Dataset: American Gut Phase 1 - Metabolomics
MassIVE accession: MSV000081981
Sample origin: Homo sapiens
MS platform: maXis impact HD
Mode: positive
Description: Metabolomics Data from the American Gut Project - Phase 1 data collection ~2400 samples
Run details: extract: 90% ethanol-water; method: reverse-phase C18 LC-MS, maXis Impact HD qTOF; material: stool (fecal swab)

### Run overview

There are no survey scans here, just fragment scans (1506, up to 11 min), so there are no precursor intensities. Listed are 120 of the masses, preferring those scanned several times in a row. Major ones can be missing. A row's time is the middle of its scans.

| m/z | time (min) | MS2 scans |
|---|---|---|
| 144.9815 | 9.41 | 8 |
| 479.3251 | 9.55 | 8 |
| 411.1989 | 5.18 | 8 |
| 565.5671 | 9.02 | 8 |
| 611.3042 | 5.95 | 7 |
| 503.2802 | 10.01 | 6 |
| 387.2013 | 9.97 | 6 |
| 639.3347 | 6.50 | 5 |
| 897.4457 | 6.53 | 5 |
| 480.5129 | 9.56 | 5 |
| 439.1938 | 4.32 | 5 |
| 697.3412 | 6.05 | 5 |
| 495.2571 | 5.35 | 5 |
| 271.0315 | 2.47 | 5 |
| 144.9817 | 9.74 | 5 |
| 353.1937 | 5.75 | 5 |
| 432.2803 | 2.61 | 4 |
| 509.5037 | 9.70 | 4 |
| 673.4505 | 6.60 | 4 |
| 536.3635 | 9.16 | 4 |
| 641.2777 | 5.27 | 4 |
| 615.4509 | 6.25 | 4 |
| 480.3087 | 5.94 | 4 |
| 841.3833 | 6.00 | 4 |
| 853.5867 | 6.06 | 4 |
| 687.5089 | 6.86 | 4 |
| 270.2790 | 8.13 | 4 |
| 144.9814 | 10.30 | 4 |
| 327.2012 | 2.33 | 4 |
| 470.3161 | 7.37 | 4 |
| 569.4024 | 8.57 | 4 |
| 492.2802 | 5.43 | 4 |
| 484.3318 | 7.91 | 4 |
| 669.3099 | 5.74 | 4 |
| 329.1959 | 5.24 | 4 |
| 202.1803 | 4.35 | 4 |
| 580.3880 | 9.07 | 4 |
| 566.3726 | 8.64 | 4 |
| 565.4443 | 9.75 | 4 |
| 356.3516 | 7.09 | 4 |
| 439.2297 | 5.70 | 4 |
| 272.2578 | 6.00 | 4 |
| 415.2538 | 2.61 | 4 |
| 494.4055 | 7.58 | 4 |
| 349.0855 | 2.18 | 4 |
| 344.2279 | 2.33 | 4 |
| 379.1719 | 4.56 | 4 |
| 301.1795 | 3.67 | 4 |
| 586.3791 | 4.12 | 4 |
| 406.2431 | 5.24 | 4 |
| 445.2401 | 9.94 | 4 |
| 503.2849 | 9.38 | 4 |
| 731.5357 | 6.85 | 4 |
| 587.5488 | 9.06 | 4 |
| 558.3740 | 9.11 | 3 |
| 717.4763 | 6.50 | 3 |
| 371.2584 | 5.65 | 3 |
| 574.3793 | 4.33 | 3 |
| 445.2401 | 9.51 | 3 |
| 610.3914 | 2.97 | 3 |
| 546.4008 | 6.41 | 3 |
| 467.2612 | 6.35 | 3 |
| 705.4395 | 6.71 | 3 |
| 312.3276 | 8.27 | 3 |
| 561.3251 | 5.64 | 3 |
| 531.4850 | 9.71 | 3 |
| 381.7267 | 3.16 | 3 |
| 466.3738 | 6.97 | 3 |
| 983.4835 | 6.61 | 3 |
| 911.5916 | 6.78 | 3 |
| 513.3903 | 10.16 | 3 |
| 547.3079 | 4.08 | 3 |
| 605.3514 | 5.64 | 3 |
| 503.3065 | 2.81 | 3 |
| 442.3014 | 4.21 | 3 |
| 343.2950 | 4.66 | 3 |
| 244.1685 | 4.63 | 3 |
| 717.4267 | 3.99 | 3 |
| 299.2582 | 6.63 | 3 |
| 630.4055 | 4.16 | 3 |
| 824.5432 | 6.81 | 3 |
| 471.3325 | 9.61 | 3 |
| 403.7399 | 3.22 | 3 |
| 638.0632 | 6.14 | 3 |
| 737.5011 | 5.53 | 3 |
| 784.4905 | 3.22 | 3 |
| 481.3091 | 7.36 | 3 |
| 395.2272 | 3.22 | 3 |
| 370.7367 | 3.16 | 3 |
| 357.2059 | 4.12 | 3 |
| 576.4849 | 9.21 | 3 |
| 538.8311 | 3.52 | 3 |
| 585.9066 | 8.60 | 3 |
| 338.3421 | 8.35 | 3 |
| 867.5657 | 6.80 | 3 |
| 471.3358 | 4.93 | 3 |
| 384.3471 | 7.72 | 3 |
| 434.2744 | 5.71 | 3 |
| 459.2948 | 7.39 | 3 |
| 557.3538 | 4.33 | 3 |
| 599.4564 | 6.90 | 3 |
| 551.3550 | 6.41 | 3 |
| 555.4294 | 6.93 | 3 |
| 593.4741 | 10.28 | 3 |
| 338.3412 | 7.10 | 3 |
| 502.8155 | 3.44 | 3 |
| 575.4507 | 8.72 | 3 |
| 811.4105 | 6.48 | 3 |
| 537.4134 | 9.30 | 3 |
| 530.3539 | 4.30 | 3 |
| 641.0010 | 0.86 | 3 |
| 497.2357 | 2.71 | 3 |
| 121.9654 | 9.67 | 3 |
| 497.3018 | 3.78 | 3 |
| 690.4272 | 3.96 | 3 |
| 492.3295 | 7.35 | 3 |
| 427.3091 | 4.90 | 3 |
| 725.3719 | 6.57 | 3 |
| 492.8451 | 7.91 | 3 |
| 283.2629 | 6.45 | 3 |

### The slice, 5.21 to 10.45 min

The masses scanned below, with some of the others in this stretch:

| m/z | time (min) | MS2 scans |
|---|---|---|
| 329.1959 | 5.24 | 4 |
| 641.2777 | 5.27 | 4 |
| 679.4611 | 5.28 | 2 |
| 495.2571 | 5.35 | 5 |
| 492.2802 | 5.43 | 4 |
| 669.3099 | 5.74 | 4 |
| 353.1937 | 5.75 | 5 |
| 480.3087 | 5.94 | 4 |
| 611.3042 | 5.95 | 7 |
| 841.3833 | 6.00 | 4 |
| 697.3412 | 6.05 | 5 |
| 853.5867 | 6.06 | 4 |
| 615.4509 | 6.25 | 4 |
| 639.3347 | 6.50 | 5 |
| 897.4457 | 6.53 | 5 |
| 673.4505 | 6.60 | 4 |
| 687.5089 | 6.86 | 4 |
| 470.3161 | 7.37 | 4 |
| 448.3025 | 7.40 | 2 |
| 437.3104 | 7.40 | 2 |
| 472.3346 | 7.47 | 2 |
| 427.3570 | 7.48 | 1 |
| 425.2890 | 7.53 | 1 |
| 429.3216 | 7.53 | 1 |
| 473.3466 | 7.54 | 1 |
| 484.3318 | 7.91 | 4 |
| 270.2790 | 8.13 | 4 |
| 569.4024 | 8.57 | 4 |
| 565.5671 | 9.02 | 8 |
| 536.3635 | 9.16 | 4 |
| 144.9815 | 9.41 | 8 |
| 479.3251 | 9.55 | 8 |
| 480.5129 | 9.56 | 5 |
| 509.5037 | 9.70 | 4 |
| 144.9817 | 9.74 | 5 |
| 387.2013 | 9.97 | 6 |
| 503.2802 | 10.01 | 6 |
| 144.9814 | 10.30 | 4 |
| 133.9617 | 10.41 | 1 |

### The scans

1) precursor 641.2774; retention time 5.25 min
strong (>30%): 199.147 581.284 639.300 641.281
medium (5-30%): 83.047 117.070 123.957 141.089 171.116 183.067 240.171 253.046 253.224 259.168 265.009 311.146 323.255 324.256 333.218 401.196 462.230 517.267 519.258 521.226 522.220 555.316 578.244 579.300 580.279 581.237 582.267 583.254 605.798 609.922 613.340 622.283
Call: Tentative composition C29H46NaO14+. A better scan would help confirm this.

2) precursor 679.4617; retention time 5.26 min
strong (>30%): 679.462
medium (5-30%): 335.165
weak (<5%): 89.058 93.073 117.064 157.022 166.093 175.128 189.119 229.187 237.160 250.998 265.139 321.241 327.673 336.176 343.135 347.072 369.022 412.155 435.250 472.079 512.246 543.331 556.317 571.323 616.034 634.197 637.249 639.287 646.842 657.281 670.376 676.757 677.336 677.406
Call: Tentative composition C33H68NaO12+. This ion alone may not settle the call.

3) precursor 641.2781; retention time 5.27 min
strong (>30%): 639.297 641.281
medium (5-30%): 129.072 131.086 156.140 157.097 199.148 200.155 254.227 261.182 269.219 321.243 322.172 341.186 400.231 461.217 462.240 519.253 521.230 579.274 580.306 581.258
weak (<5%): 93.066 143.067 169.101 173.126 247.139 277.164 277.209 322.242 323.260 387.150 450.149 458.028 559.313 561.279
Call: Tentative composition C29H46NaO14+. A better scan would help confirm this.

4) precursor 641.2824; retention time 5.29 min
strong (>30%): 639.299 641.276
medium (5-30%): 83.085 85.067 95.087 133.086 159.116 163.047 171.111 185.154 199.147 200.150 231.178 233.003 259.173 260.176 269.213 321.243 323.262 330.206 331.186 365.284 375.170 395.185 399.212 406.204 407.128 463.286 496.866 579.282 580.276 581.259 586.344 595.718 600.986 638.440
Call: Tentative composition C29H46NaO14+. A better scan would help confirm this.

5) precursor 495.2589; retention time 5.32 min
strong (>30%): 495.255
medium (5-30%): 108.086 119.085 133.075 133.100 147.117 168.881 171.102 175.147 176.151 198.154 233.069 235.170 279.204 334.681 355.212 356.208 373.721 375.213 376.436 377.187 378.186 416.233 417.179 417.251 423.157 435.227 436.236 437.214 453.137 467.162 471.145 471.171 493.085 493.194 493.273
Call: Tentative composition C24H40NaO9+. A better scan would help confirm this.

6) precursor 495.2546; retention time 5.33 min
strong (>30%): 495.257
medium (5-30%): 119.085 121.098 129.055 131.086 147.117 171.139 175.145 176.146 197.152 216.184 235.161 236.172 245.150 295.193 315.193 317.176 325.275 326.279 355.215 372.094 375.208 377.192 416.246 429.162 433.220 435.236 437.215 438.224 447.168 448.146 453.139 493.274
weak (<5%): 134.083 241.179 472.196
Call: Tentative composition C24H40NaO9+. A better scan would help confirm this.

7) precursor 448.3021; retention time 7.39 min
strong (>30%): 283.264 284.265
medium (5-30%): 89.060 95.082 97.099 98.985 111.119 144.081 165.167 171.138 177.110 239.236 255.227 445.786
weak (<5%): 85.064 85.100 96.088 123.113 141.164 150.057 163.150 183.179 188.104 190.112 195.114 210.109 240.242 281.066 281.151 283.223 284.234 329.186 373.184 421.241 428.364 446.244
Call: By mass alone: 171.138 C10H19O2+, 144.081 C10H10N+, 89.060 C4H9O2+.

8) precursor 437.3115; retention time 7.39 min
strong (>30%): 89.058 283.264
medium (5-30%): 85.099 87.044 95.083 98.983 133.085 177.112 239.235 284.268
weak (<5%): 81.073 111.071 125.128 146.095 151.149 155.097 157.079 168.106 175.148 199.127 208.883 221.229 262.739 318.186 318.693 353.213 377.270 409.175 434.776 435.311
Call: Tentative composition C22H45O8+. A better scan would help confirm this.
Peak assignments:
- 283.264 C18H35O2+ (C4H10O6 lost)
- 177.112 C8H17O4+
- 87.044 C4H7O2+

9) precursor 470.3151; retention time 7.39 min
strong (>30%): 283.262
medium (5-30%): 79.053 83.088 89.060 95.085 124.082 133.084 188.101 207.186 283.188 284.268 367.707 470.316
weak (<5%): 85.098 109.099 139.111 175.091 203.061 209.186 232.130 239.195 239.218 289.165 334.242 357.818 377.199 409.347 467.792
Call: By mass alone: 95.085 C7H11+, 89.060 C4H9O2+.

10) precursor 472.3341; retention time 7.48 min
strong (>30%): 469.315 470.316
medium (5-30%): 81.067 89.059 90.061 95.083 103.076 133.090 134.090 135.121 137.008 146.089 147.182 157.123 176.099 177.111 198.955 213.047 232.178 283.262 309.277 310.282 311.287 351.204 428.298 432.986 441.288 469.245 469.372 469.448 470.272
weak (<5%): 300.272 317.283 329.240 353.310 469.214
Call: Losses from the precursor: C6H10O5 to 310.282. By mass alone: 157.123 C9H17O2+, 103.076 C5H11O2+, 89.059 C4H9O2+.

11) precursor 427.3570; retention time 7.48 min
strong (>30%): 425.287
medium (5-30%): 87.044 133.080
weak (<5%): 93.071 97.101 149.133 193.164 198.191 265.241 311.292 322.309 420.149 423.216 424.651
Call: Ion formula C29H47O2+; adduct and structure open. A better scan would help confirm this. Some main peaks are unassigned, so the spectrum may be mixed.

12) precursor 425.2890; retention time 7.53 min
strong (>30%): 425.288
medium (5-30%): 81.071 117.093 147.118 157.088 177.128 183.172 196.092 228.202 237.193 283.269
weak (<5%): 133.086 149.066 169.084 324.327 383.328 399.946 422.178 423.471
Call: Tentative composition C22H42NaO6+. A better scan would help confirm this.

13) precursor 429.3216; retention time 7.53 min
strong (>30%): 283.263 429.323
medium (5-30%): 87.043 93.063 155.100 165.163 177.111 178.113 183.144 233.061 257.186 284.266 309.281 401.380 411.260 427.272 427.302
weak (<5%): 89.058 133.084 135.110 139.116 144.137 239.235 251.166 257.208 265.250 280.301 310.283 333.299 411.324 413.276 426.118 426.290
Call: Tentative composition C24H45O6+.
Peak assignments:
- 429.323 precursor
- 283.263 C18H35O2+ (C6H10O4 lost)
- 239.235 C16H31O+ (C8H14O5 lost)
- 165.163 C12H21+
- 87.043 C4H7O2+

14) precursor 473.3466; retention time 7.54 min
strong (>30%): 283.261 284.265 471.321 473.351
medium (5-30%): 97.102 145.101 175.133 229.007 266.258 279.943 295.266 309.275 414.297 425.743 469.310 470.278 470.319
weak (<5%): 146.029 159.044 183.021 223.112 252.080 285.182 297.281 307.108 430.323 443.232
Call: Tentative composition C26H49O7+. This ion alone may not settle the call.
Peak assignments:
- 473.351 precursor
- 283.261 C18H35O2+ (C8H14O5 lost)
- 223.112 C16H15O+
- 175.133 C9H19O3+
- 159.044 C10H7O2+
- 145.101 C11H13+
- 97.102 C7H13+

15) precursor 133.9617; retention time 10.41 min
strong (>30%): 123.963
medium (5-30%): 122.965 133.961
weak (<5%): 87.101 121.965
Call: Reads as inorganic or metal-containing ion.

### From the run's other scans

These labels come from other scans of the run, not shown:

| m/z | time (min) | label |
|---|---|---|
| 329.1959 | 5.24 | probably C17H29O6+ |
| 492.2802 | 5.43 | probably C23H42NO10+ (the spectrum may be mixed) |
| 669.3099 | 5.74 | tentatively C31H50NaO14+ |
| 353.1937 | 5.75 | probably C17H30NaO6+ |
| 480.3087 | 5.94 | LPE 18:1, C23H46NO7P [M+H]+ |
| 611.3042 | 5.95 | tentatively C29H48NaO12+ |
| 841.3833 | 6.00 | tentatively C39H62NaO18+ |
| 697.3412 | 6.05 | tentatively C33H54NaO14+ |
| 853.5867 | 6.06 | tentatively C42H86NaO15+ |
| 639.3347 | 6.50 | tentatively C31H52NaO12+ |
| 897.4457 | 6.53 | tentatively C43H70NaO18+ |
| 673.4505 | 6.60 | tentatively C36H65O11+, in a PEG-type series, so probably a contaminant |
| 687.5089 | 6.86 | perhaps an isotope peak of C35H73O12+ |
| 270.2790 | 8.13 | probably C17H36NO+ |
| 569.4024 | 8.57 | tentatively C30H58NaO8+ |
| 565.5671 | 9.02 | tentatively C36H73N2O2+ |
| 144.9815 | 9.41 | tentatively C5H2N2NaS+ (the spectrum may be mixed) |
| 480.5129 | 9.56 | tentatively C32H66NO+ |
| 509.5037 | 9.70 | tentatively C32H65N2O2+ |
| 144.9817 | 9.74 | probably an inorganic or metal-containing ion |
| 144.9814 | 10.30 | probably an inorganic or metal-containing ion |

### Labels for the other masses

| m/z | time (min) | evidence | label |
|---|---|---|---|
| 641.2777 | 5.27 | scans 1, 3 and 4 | tentatively C29H46NaO14+ |
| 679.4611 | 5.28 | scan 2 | tentatively C33H68NaO12+ |
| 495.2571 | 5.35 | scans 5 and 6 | tentatively C24H40NaO9+ |
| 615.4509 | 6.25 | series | probably an ethoxylated polymer, in a series 44.026 Da apart in neutral mass |
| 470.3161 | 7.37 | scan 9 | unlabelled |
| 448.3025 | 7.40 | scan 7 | unlabelled |
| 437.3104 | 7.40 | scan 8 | tentatively C22H45O8+ |
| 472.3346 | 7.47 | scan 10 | unlabelled |
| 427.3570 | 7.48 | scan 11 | probably C29H47O2+ (the spectrum may be mixed) |
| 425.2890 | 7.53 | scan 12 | tentatively C22H42NaO6+ |
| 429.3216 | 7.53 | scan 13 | tentatively C24H45O6+ |
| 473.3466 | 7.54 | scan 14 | tentatively C26H49O7+ |
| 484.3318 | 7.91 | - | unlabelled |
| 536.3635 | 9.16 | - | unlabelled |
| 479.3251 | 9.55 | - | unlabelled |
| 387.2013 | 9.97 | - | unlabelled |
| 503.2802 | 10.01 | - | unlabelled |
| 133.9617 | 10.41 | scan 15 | probably an inorganic or metal-containing ion |